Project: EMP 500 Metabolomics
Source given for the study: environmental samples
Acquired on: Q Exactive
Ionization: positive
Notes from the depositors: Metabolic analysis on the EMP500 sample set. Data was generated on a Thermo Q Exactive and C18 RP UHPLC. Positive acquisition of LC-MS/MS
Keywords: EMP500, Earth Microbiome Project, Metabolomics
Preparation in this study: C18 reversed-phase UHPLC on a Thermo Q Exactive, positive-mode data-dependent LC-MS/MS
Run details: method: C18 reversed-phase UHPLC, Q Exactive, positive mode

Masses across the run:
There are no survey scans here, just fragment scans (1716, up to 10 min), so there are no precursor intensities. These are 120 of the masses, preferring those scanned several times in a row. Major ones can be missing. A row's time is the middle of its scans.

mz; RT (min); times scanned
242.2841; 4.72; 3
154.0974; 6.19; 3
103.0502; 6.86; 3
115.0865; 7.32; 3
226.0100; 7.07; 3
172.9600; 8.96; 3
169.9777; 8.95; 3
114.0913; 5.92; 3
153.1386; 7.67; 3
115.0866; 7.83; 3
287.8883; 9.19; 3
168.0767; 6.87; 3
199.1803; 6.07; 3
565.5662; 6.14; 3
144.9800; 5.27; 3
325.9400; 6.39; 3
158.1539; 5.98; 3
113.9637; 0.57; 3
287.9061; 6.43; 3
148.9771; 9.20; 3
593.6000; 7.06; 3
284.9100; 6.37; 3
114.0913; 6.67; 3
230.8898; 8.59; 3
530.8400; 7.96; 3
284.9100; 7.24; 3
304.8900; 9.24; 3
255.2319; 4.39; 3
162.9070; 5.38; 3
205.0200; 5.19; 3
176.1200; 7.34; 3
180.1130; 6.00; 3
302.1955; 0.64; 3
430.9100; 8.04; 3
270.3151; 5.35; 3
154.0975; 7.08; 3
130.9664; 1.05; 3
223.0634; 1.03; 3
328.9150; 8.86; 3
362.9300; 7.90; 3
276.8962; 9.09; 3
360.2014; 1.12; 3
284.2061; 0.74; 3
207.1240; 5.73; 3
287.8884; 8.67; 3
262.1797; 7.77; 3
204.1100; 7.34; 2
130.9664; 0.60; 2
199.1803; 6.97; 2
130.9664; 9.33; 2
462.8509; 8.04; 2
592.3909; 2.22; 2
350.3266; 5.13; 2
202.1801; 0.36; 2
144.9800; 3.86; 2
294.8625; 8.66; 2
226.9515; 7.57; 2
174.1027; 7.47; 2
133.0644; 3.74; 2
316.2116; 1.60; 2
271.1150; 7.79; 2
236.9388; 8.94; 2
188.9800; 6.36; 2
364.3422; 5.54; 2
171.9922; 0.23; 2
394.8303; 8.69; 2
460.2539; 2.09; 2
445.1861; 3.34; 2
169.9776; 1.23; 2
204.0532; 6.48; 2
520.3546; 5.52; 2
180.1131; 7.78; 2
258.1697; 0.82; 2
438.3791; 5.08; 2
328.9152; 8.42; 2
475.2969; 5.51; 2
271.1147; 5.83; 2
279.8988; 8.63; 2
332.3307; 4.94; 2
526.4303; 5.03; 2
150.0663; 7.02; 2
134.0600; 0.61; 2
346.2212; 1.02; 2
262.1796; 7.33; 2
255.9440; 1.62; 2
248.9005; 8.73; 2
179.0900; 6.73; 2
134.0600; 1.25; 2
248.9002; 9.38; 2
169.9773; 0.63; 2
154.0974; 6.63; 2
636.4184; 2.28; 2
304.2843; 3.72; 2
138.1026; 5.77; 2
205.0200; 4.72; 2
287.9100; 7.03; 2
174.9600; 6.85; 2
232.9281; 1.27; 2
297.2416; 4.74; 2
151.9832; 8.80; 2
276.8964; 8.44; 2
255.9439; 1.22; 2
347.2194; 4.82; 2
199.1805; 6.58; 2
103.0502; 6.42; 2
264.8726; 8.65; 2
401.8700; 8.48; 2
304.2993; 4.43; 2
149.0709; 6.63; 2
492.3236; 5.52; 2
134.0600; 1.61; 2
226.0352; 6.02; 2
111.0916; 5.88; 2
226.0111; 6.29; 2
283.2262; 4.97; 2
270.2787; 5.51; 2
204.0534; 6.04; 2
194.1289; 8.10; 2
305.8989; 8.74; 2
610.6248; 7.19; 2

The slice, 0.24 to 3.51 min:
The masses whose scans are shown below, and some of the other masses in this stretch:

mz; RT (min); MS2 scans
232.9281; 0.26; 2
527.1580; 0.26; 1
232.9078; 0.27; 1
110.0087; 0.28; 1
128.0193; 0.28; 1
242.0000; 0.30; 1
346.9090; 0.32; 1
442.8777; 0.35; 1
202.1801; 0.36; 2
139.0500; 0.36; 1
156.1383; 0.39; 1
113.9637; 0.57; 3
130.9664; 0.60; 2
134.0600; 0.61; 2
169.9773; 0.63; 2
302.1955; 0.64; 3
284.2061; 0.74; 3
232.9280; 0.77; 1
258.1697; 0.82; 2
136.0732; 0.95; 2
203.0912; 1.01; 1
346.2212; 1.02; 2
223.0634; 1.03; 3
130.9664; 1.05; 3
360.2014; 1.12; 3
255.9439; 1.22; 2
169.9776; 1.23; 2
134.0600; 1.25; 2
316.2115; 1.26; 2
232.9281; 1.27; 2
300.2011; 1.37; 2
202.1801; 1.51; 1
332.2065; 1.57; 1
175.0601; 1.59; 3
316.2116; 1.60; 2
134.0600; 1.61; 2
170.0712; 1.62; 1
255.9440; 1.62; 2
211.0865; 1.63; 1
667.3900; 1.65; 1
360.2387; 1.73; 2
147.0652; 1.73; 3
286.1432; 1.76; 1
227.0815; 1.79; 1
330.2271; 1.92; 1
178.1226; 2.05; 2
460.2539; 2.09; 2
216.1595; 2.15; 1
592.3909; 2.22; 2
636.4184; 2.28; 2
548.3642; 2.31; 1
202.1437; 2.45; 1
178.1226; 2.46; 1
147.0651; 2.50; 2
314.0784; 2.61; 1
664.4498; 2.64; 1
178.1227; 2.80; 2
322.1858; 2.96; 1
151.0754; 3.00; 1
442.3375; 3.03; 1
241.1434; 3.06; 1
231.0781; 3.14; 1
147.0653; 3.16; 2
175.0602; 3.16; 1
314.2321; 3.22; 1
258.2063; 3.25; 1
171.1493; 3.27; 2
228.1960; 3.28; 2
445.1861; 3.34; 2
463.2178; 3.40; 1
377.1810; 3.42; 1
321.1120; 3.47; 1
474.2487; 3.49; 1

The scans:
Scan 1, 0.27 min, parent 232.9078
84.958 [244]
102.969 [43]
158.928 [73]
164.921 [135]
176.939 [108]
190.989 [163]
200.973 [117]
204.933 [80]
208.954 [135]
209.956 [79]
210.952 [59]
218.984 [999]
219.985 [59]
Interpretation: Reads as inorganic or metal-containing ion.

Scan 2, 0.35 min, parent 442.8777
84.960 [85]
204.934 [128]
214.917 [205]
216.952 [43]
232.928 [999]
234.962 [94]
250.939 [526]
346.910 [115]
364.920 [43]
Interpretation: Reads as inorganic or metal-containing ion.

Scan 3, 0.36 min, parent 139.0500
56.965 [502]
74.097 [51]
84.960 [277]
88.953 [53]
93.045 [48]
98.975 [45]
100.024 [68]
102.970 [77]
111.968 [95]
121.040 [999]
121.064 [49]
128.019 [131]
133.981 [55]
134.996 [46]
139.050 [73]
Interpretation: Ion C6H7N2O2+, likely [M+H]+ of C6H6N2O2; structure open.
Ranked candidates for C6H6N2O2 [M+H]+: 0.28 Urocanic acid, O=C(O)C=Cc1cnc[nH]1 | 0.05 2-methanimidoyl-1H-pyrrole-3-carboxylic acid, N=Cc1[nH]ccc1C(=O)O | 0.05 2-aminonicotinic acid, Nc1ncccc1C(=O)O | 0.62 something else
Peak formulas, by exact mass: 93.045: C5H5N2+ (loss of CH2O2) | 121.040: C6H5N2O+ (loss of H2O) | 139.050: precursor

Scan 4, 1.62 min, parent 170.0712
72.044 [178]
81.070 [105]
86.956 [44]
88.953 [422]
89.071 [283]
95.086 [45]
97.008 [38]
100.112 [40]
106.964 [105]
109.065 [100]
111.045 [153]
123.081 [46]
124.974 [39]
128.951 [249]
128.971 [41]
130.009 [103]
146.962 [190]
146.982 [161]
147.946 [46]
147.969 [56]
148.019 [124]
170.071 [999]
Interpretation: Fragments with one fitting formula: 109.065 C7H9O+.

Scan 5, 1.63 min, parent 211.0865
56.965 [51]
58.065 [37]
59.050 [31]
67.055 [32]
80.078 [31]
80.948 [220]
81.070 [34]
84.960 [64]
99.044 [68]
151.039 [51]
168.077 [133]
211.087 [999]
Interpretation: Fragments with one fitting formula: 81.070 C6H9+, 67.055 C5H7+, 59.050 C3H7O+, 58.065 C3H8N+.

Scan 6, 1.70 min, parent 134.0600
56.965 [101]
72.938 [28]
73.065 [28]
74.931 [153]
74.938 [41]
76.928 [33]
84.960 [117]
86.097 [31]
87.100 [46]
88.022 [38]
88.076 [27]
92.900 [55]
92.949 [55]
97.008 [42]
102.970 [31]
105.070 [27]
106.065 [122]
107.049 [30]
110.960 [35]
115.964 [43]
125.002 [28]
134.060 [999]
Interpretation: Best ion formula, uncertain: C8H8NO+.

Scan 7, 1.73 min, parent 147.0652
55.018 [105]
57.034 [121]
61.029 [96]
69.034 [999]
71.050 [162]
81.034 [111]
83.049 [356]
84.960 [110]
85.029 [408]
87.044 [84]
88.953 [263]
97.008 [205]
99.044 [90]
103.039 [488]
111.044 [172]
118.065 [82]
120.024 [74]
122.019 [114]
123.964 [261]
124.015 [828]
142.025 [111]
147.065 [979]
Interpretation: The ion is C6H11O4+. May be an in-source fragment.
Peak formulas, by exact mass: 55.018: C3H3O+ (loss of C3H8O3) | 57.034: C3H5O+ (loss of C3H6O3) | 61.029: C2H5O2+ (loss of C4H6O2) | 69.034: C4H5O+ (loss of C2H6O3) | 71.050: C4H7O+ (loss of C2H4O3) | 81.034: C5H5O+ | 83.049: C5H7O+ (loss of CH2O2 + H2O) | 85.029: C4H5O2+ (loss of C2H6O2) | 87.044: C4H7O2+ (loss of C2H4O2) | 99.044: C5H7O2+ (loss of CH4O2) | 103.039: C4H7O3+ (loss of C2H4O) | 111.044: C6H7O2+ (loss of 2 H2O) | 147.065: precursor

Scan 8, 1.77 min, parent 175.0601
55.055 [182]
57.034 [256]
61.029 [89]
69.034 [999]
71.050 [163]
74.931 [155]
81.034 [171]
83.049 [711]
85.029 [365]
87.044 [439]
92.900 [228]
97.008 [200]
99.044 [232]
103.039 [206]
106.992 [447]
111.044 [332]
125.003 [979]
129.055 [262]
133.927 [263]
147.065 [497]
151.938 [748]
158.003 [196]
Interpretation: The ion is C7H11O5+.
Ranked candidates: 0.29 O=COC1COC2C(O)COC12 as [M+H]+ | 0.06 O=COC(CO)C1OCC(O)C1O as [M+H-H2O]+ | 0.03 [2-(3,4-dihydroxyoxolan-2-yl)-2-hydroxyethyl] formate, O=COCC(O)C1OCC(O)C1O as [M+H-H2O]+ | 0.62 something else
Peak formulas, by exact mass: 55.055: C4H7+ (loss of C3H4O5) | 57.034: C3H5O+ (loss of C4H6O4) | 61.029: C2H5O2+ (loss of C5H6O3) | 69.034: C4H5O+ (loss of C3H6O4) | 71.050: C4H7O+ (loss of C3H4O4) | 81.034: C5H5O+ (loss of C2H6O4) | 83.049: C5H7O+ (loss of C2H4O4) | 85.029: C4H5O2+ (loss of C3H6O3) | 87.044: C4H7O2+ (loss of C3H4O3) | 99.044: C5H7O2+ (loss of C2H4O3) | 103.039: C4H7O3+ (loss of C3H4O2) | 111.044: C6H7O2+ (loss of CH2O2 + H2O) | 129.055: C6H9O3+ (loss of CH2O2) | 147.065: C6H11O4+ (loss of CO)

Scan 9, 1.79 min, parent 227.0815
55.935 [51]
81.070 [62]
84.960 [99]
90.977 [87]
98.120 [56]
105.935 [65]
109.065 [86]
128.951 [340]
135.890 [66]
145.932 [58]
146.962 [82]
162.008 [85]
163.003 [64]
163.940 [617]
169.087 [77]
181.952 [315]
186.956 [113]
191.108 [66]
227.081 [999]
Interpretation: Best ion formula, uncertain: C13H11N2O2+. A better scan would help confirm this. Some main peaks are unassigned, so the spectrum may be mixed.

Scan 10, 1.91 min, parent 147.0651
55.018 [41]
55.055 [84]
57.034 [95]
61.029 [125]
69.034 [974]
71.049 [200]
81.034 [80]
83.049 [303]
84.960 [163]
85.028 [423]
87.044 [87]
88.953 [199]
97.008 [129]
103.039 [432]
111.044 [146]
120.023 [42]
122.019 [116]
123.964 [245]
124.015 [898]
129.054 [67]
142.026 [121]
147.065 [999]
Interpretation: The ion is C6H11O4+. May be an in-source fragment.
Peak formulas, by exact mass: 55.018: C3H3O+ (loss of C3H8O3) | 55.055: C4H7+ (loss of C2H4O4) | 57.034: C3H5O+ (loss of C3H6O3) | 61.029: C2H5O2+ (loss of C4H6O2) | 69.034: C4H5O+ (loss of C2H6O3) | 71.049: C4H7O+ (loss of C2H4O3) | 81.034: C5H5O+ | 83.049: C5H7O+ (loss of CH2O2 + H2O) | 85.028: C4H5O2+ (loss of C2H6O2) | 87.044: C4H7O2+ (loss of C2H4O2) | 103.039: C4H7O3+ (loss of C2H4O) | 111.044: C6H7O2+ (loss of 2 H2O) | 129.054: C6H9O3+ (loss of H2O) | 147.065: precursor

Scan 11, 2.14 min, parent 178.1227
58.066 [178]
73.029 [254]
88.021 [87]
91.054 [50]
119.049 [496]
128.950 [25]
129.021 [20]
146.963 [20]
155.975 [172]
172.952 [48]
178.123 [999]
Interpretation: The ion is C11H16NO+.
Ranked candidates for C11H16NO [M]+: 0.40 trimethyl(phenacyl)azanium, C[N+](C)(C)CC(=O)c1ccccc1 | 0.14 (2-formylphenyl)methyl-trimethylazanium, C[N+](C)(C)Cc1ccccc1C=O | 0.10 (3-formylphenyl)methyl-trimethylazanium, C[N+](C)(C)Cc1cccc(C=O)c1 | 0.03 (4-formylphenyl)methyl-trimethylazanium, C[N+](C)(C)Cc1ccc(C=O)cc1 | 0.33 something else
Peak formulas, by exact mass: 58.066: C3H8N+ (loss of C8H8O) | 91.054: C7H7+ (loss of C4H9NO) | 119.049: C8H7O+ (loss of C3H9N) | 178.123: precursor

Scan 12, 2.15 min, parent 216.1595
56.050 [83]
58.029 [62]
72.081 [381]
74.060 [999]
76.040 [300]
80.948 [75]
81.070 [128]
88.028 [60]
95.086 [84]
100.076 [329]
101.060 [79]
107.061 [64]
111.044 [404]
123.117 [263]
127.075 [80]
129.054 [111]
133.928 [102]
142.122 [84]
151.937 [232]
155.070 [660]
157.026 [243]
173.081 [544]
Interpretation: Ion C11H22NO3+, likely [M+H]+ of C11H21NO3; structure open.
Peak formulas, by exact mass: 56.050: C3H6N+ (loss of C8H16O3) | 58.029: C2H4NO+ (loss of C9H18O2) | 72.081: C4H10N+ (loss of C7H12O3) | 74.060: C3H8NO+ (loss of C8H14O2) | 76.040: C2H6NO2+ (loss of C9H16O) | 81.070: C6H9+ (loss of C5H13NO3) | 95.086: C7H11+ (loss of C4H11NO3) | 100.076: C5H10NO+ (loss of C6H12O2) | 101.060: C5H9O2+ (loss of C6H13NO) | 111.044: C6H7O2+ | 123.117: C9H15+ (loss of C2H7NO3) | 127.075: C7H11O2+ (loss of C4H11NO) | 129.054: C6H9O3+ (loss of C5H13N) | 142.122: C8H16NO+ (loss of C3H6O2)

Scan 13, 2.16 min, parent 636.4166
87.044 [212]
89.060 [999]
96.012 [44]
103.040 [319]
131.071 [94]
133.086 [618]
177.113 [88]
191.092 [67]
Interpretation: Ion C28H62NO14+, likely [M+NH4]+ of C28H58O14; structure open. Likely class: Organooxygen compounds.
Ranked candidates for C28H58O14 [M+NH4]+: 0.19 CCOCCOCCOCCOCCOCCOCCOCCOCCOCCOCCOCCOCCOCCO | 0.13 OCCOCCOCCOCCOCCOCCOCCCCOCCOCCOCCOCCOCCOCCO (in silico) | 0.68 something else
Peak formulas, by exact mass: 87.044: C4H7O2+ | 89.060: C4H9O2+ | 103.040: C4H7O3+ | 131.071: C6H11O3+ | 133.086: C6H13O3+ | 177.113: C8H17O4+ | 191.092: C8H15O5+

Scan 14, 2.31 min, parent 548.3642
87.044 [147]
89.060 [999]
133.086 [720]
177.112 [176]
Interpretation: Ion C24H54NO12+, likely [M+NH4]+ of C24H50O12; structure open. Likely class: Organooxygen compounds.
Ranked candidates for C24H50O12 [M+NH4]+: 0.13 CCOCCOCCOCCOCCOCCOCCOCCOCCOCCOCCOCCO (in silico) | 0.87 something else
Peak formulas, by exact mass: 87.044: C4H7O2+ | 89.060: C4H9O2+ | 133.086: C6H13O3+ | 177.112: C8H17O4+

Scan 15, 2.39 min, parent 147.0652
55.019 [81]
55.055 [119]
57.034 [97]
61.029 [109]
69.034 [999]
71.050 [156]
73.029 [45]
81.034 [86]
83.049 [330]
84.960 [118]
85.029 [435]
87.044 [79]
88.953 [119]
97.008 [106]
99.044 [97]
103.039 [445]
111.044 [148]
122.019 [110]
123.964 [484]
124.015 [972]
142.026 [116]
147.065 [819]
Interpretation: The ion is C6H11O4+.
Ranked candidates: 0.21 Isosorbide, OC1COC2C(O)COC12 as [M+H]+ | 0.08 1,5-anhydro-glucitol, OCC1OCC(O)C(O)C1O as [M+H-H2O]+ | 0.07 Arabino-2-deoxyhexose, OCC1OC(O)CC(O)C1O as [M+H-H2O]+ | 0.05 2-[(1R)-1,2-dihydroxyethyl]oxolane-3,4-diol, OCC(O)C1OCC(O)C1O as [M+H-H2O]+ | 0.03 5-[(1R)-1,2-dihydroxyethyl]oxolane-2,4-diol, OCC(O)C1OC(O)CC1O as [M+H-H2O]+ | 0.56 something else
Peak formulas, by exact mass: 55.019: C3H3O+ (loss of C3H8O3) | 55.055: C4H7+ (loss of C2H4O4) | 57.034: C3H5O+ (loss of C3H6O3) | 61.029: C2H5O2+ (loss of C4H6O2) | 69.034: C4H5O+ (loss of C2H6O3) | 71.050: C4H7O+ (loss of C2H4O3) | 73.029: C3H5O2+ (loss of C3H6O2) | 81.034: C5H5O+ | 83.049: C5H7O+ (loss of CH2O2 + H2O) | 85.029: C4H5O2+ (loss of C2H6O2) | 87.044: C4H7O2+ (loss of C2H4O2) | 99.044: C5H7O2+ (loss of CH4O2) | 103.039: C4H7O3+ (loss of C2H4O) | 111.044: C6H7O2+ (loss of 2 H2O) | 147.065: precursor

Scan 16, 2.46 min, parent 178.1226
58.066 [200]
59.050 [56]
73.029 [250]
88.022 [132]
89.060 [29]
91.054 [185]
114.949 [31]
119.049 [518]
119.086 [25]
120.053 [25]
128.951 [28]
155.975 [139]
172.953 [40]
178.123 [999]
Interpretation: The ion is C11H16NO+.
Ranked candidates for C11H16NO [M]+: 0.40 trimethyl(phenacyl)azanium, C[N+](C)(C)CC(=O)c1ccccc1 | 0.14 (2-formylphenyl)methyl-trimethylazanium, C[N+](C)(C)Cc1ccccc1C=O | 0.10 (3-formylphenyl)methyl-trimethylazanium, C[N+](C)(C)Cc1cccc(C=O)c1 | 0.03 (4-formylphenyl)methyl-trimethylazanium, C[N+](C)(C)Cc1ccc(C=O)cc1 | 0.33 something else
Peak formulas, by exact mass: 58.066: C3H8N+ (loss of C8H8O) | 59.050: C3H7O+ (loss of C8H9N) | 91.054: C7H7+ (loss of C4H9NO) | 119.049: C8H7O+ (loss of C3H9N) | 119.086: C9H11+ (loss of C2H5NO) | 178.123: precursor

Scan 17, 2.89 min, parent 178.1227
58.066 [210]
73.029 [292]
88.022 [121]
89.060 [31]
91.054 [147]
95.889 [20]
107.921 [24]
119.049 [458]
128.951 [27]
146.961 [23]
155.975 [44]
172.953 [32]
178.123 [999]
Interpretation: The ion is C11H16NO+.
Ranked candidates for C11H16NO [M]+: 0.40 trimethyl(phenacyl)azanium, C[N+](C)(C)CC(=O)c1ccccc1 | 0.14 (2-formylphenyl)methyl-trimethylazanium, C[N+](C)(C)Cc1ccccc1C=O | 0.10 (3-formylphenyl)methyl-trimethylazanium, C[N+](C)(C)Cc1cccc(C=O)c1 | 0.03 (4-formylphenyl)methyl-trimethylazanium, C[N+](C)(C)Cc1ccc(C=O)cc1 | 0.33 something else
Peak formulas, by exact mass: 58.066: C3H8N+ (loss of C8H8O) | 91.054: C7H7+ (loss of C4H9NO) | 119.049: C8H7O+ (loss of C3H9N) | 178.123: precursor

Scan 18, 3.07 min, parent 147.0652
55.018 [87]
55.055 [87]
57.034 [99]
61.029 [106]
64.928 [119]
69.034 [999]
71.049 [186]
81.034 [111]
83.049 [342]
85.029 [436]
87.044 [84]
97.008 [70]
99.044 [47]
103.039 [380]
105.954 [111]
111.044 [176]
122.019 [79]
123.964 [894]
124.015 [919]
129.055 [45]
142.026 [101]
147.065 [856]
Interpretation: The ion is C6H11O4+.
Ranked candidates: 0.21 Isosorbide, OC1COC2C(O)COC12 as [M+H]+ | 0.08 1,5-anhydro-glucitol, OCC1OCC(O)C(O)C1O as [M+H-H2O]+ | 0.07 Arabino-2-deoxyhexose, OCC1OC(O)CC(O)C1O as [M+H-H2O]+ | 0.05 2-[(1R)-1,2-dihydroxyethyl]oxolane-3,4-diol, OCC(O)C1OCC(O)C1O as [M+H-H2O]+ | 0.03 5-[(1R)-1,2-dihydroxyethyl]oxolane-2,4-diol, OCC(O)C1OC(O)CC1O as [M+H-H2O]+ | 0.56 something else
Peak formulas, by exact mass: 55.018: C3H3O+ (loss of C3H8O3) | 55.055: C4H7+ (loss of C2H4O4) | 57.034: C3H5O+ (loss of C3H6O3) | 61.029: C2H5O2+ (loss of C4H6O2) | 69.034: C4H5O+ (loss of C2H6O3) | 71.049: C4H7O+ (loss of C2H4O3) | 81.034: C5H5O+ | 83.049: C5H7O+ (loss of CH2O2 + H2O) | 85.029: C4H5O2+ (loss of C2H6O2) | 87.044: C4H7O2+ (loss of C2H4O2) | 99.044: C5H7O2+ (loss of CH4O2) | 103.039: C4H7O3+ (loss of C2H4O) | 111.044: C6H7O2+ (loss of 2 H2O) | 129.055: C6H9O3+ (loss of H2O) | 147.065: precursor

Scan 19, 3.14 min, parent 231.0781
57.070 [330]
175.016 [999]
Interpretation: Ion C10H16O4P+, likely [M+H]+ of C10H15O4P; structure open.
Ranked candidates for C10H15O4P [M+H]+: 0.10 (4-tert-butylphenyl) dihydrogen phosphate, CC(C)(C)c1ccc(OP(=O)(O)O)cc1 | 0.90 something else
Peak formulas, by exact mass: 57.070: C4H9+ (loss of C6H7O4P) | 175.016: C6H8O4P+ (loss of C4H8)

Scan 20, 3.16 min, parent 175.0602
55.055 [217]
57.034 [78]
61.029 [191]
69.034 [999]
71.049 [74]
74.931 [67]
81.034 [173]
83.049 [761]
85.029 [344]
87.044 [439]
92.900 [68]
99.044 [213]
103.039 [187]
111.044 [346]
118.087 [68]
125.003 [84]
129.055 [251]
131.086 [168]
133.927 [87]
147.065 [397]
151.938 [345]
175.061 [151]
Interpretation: The ion is C7H11O5+.
Peak formulas, by exact mass: 55.055: C4H7+ (loss of C3H4O5) | 57.034: C3H5O+ (loss of C4H6O4) | 61.029: C2H5O2+ (loss of C5H6O3) | 69.034: C4H5O+ (loss of C3H6O4) | 71.049: C4H7O+ (loss of C3H4O4) | 81.034: C5H5O+ (loss of C2H6O4) | 83.049: C5H7O+ (loss of C2H4O4) | 85.029: C4H5O2+ (loss of C3H6O3) | 87.044: C4H7O2+ (loss of C3H4O3) | 99.044: C5H7O2+ (loss of C2H4O3) | 103.039: C4H7O3+ (loss of C3H4O2) | 111.044: C6H7O2+ (loss of CH2O2 + H2O) | 129.055: C6H9O3+ (loss of CH2O2) | 147.065: C6H11O4+ (loss of CO) | 175.061: precursor

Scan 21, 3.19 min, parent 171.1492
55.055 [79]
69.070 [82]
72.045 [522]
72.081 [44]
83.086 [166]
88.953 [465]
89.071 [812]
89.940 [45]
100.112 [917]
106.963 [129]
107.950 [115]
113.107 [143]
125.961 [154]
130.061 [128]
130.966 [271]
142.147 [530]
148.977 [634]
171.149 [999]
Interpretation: Ion C9H19N2O+, likely [M+H]+ of C9H18N2O; structure open.
Ranked candidates for C9H18N2O [M+H]+: 0.33 3-Cyclohexyl-1,1-dimethylurea, CN(C)C(=O)NC1CCCCC1 | 0.04 1-Cyclohexyl-3-ethylurea, CCNC(=O)NC1CCCCC1 | 0.63 something else
Peak formulas, by exact mass: 55.055: C4H7+ (loss of C5H12N2O) | 69.070: C5H9+ (loss of C4H10N2O) | 72.045: C3H6NO+ (loss of C6H13N) | 72.081: C4H10N+ (loss of C5H9NO) | 83.086: C6H11+ (loss of C3H8N2O) | 89.071: C3H9N2O+ (loss of C6H10) | 100.112: C6H14N+ (loss of C3H5NO) | 113.107: C6H13N2+ (loss of C3H6O) | 171.149: precursor

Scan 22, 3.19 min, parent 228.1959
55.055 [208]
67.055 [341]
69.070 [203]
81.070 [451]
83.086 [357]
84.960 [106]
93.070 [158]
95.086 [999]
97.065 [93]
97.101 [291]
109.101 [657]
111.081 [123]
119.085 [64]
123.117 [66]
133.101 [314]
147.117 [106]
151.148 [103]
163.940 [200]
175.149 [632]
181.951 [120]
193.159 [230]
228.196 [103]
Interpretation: The ion is C13H26NO2+.
Peak formulas, by exact mass: 55.055: C4H7+ (loss of C9H19NO2) | 67.055: C5H7+ (loss of C8H19NO2) | 69.070: C5H9+ (loss of C8H17NO2) | 81.070: C6H9+ (loss of C7H17NO2) | 83.086: C6H11+ (loss of C7H15NO2) | 93.070: C7H9+ | 95.086: C7H11+ (loss of C6H15NO2) | 97.065: C6H9O+ (loss of C7H17NO) | 97.101: C7H13+ (loss of C6H13NO2) | 109.101: C8H13+ (loss of C5H13NO2) | 111.081: C7H11O+ (loss of C6H15NO) | 119.085: C9H11+ | 123.117: C9H15+ (loss of C4H11NO2) | 133.101: C10H13+ | 147.117: C11H15+ | 151.148: C11H19+ (loss of C2H7NO2) | 175.149: C13H19+ (loss of 2 H2O + NH3) | 193.159: C13H21O+ (loss of H2O + NH3) | 228.196: precursor

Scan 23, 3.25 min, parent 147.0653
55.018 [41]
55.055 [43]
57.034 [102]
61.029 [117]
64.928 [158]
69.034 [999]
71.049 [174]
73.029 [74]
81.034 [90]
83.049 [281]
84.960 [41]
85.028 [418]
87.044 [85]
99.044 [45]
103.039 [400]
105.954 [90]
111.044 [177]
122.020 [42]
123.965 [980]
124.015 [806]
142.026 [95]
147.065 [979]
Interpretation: The ion is C6H11O4+.
Ranked candidates: 0.21 Isosorbide, OC1COC2C(O)COC12 as [M+H]+ | 0.08 1,5-anhydro-glucitol, OCC1OCC(O)C(O)C1O as [M+H-H2O]+ | 0.07 Arabino-2-deoxyhexose, OCC1OC(O)CC(O)C1O as [M+H-H2O]+ | 0.05 2-[(1R)-1,2-dihydroxyethyl]oxolane-3,4-diol, OCC(O)C1OCC(O)C1O as [M+H-H2O]+ | 0.03 5-[(1R)-1,2-dihydroxyethyl]oxolane-2,4-diol, OCC(O)C1OC(O)CC1O as [M+H-H2O]+ | 0.56 something else
Peak formulas, by exact mass: 55.018: C3H3O+ (loss of C3H8O3) | 55.055: C4H7+ (loss of C2H4O4) | 57.034: C3H5O+ (loss of C3H6O3) | 61.029: C2H5O2+ (loss of C4H6O2) | 69.034: C4H5O+ (loss of C2H6O3) | 71.049: C4H7O+ (loss of C2H4O3) | 73.029: C3H5O2+ (loss of C3H6O2) | 81.034: C5H5O+ | 83.049: C5H7O+ (loss of CH2O2 + H2O) | 85.028: C4H5O2+ (loss of C2H6O2) | 87.044: C4H7O2+ (loss of C2H4O2) | 99.044: C5H7O2+ (loss of CH4O2) | 103.039: C4H7O3+ (loss of C2H4O) | 111.044: C6H7O2+ (loss of 2 H2O) | 147.065: precursor

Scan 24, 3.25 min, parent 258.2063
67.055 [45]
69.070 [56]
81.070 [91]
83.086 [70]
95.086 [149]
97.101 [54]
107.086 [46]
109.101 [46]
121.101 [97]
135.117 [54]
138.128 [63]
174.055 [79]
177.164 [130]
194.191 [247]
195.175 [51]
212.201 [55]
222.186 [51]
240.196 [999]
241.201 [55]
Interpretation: Ion C14H28NO3+, likely [M+H]+ of C14H27NO3; structure open.
Ranked candidates for C14H27NO3 [M+H]+: 0.12 14-amino-14-oxotetradecanoic acid, NC(=O)CCCCCCCCCCCCC(=O)O (in silico) | 0.06 14-amino-7-oxotetradecanoic acid, NCCCCCCCC(=O)CCCCCC(=O)O | 0.82 something else
Peak formulas, by exact mass: 67.055: C5H7+ (loss of C9H21NO3) | 69.070: C5H9+ (loss of C9H19NO3) | 81.070: C6H9+ (loss of C8H19NO3) | 83.086: C6H11+ (loss of C8H17NO3) | 95.086: C7H11+ (loss of C7H17NO3) | 97.101: C7H13+ (loss of C7H15NO3) | 107.086: C8H11+ | 109.101: C8H13+ (loss of C6H15NO3) | 121.101: C9H13+ | 135.117: C10H15+ | 138.128: C9H16N+ (loss of C5H12O3) | 177.164: C13H21+ | 194.191: C13H24N+ (loss of CH2O2 + H2O) | 195.175: C13H23O+ (loss of CH5NO2) | 212.201: C13H26NO+ (loss of CH2O2) | 222.186: C14H24NO+ (loss of 2 H2O) | 240.196: C14H26NO2+ (loss of H2O)

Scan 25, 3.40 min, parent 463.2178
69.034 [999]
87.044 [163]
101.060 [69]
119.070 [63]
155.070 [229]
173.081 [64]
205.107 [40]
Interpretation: The ion is C21H35O11+. Likely class: Carboxylic acids and derivatives.
Peak formulas, by exact mass: 69.034: C4H5O+ | 87.044: C4H7O2+ | 101.060: C5H9O2+ | 119.070: C5H11O3+ | 155.070: C8H11O3+ | 173.081: C8H13O4+ | 205.107: C9H17O5+

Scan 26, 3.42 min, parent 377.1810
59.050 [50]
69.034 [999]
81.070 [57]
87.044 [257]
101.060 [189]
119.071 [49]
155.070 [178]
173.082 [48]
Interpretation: Ion C17H29O9+, likely [M+H]+ of C17H28O9; structure open. Likely class: Carboxylic acids and derivatives.
Ranked candidates for C17H28O9 [M+H]+: 0.15 COC(=O)CC(C)OC(=O)CC(C)OC(=O)CC(C)OC(=O)CC(C)O (in silico) | 0.03 COC(C)CC(=O)OC(C)CC(=O)OC(C)CC(=O)OC(C)CC(=O)O (in silico) | 0.82 something else
Peak formulas, by exact mass: 59.050: C3H7O+ | 69.034: C4H5O+ | 81.070: C6H9+ | 87.044: C4H7O2+ | 101.060: C5H9O2+ | 119.071: C5H11O3+ | 155.070: C8H11O3+ | 173.082: C8H13O4+

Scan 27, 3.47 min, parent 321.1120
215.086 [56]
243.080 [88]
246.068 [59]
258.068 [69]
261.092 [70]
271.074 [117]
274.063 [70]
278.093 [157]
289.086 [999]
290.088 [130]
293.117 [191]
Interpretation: Ion C20H17O4+, likely [M+H]+ of C20H16O4; structure open.
Peak formulas, by exact mass: 215.086: C17H11+ (loss of C3H6O4) | 243.080: C18H11O+ (loss of C2H6O3) | 261.092: C18H13O2+ (loss of C2H4O2) | 271.074: C19H11O2+ | 278.093: C18H14O3+• | 289.086: C19H13O3+ (loss of CH4O) | 293.117: C19H17O3+ (loss of CO)

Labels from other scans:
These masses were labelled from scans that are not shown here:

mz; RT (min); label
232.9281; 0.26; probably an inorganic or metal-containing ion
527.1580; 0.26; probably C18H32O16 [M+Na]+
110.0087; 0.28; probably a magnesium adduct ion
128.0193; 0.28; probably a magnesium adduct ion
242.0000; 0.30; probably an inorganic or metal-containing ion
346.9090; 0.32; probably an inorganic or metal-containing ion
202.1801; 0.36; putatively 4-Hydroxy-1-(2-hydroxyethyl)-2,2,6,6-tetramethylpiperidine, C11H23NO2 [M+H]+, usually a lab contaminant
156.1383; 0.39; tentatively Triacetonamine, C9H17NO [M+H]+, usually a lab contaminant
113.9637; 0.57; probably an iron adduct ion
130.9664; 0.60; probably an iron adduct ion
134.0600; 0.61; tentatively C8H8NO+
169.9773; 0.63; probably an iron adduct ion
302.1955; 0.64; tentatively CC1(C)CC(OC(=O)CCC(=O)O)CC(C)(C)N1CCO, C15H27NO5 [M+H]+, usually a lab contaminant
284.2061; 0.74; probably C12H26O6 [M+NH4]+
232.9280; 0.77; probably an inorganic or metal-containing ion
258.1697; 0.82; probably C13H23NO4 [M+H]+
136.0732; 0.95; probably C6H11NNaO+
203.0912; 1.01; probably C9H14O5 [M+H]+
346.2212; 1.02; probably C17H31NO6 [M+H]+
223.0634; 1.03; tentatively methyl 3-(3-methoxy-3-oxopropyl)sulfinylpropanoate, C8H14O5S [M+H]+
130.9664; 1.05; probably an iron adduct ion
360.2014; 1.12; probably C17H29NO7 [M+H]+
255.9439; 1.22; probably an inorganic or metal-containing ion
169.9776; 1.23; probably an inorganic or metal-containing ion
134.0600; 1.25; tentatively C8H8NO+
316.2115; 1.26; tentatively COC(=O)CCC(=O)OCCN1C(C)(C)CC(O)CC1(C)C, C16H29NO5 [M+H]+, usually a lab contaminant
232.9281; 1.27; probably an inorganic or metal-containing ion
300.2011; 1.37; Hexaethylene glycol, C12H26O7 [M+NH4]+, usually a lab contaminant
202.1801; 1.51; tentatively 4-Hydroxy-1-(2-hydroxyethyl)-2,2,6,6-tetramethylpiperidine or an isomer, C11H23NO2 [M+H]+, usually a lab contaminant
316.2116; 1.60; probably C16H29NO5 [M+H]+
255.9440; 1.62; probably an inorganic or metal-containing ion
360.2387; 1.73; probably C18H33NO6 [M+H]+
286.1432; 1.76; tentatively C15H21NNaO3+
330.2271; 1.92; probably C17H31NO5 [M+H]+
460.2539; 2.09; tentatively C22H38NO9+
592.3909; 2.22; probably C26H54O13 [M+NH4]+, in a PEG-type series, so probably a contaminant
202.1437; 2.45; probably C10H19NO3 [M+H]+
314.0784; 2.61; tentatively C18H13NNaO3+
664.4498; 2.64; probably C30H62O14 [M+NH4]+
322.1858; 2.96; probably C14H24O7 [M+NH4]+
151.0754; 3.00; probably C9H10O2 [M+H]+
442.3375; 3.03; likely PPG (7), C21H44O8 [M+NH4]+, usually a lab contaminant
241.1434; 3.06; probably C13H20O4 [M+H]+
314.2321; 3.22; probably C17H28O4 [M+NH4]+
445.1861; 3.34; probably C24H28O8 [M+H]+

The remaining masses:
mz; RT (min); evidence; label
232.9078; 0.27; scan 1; probably an inorganic or metal-containing ion
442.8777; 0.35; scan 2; probably an inorganic or metal-containing ion
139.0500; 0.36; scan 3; probably C6H6N2O2 [M+H]+
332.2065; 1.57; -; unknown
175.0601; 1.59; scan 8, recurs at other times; C7H11O5+ (perhaps background, or a peak's tail)
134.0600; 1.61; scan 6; tentatively C8H8NO+
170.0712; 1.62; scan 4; unknown
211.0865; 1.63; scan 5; unknown
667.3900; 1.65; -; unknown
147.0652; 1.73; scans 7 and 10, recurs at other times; C6H11O4+ (perhaps background, or a peak's tail)
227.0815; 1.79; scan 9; tentatively C13H11N2O2+ (the spectrum may be mixed)
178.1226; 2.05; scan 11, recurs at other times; C11H16NO+ (perhaps background, or a peak's tail)
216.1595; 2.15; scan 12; probably C11H21NO3 [M+H]+
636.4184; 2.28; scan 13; probably C28H58O14 [M+NH4]+, in a PEG-type series, so probably a contaminant
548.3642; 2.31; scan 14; probably C24H50O12 [M+NH4]+, in a PEG-type series, so probably a contaminant
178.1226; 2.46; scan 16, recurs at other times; C11H16NO+ (perhaps background, or a peak's tail)
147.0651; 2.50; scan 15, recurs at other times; C6H11O4+ (perhaps background, or a peak's tail)
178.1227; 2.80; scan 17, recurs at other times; C11H16NO+ (perhaps background, or a peak's tail)
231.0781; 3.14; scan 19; probably C10H15O4P [M+H]+
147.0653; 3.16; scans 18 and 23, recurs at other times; C6H11O4+ (perhaps background, or a peak's tail)
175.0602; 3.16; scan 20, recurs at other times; C7H11O5+ (perhaps background, or a peak's tail)
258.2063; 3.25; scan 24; probably C14H27NO3 [M+H]+
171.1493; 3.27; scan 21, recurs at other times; probably C9H18N2O [M+H]+ (perhaps background, or a peak's tail)
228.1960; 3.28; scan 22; C13H26NO2+
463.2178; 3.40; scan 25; C21H35O11+
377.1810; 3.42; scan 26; probably C17H28O9 [M+H]+
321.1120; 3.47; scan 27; probably C20H16O4 [M+H]+
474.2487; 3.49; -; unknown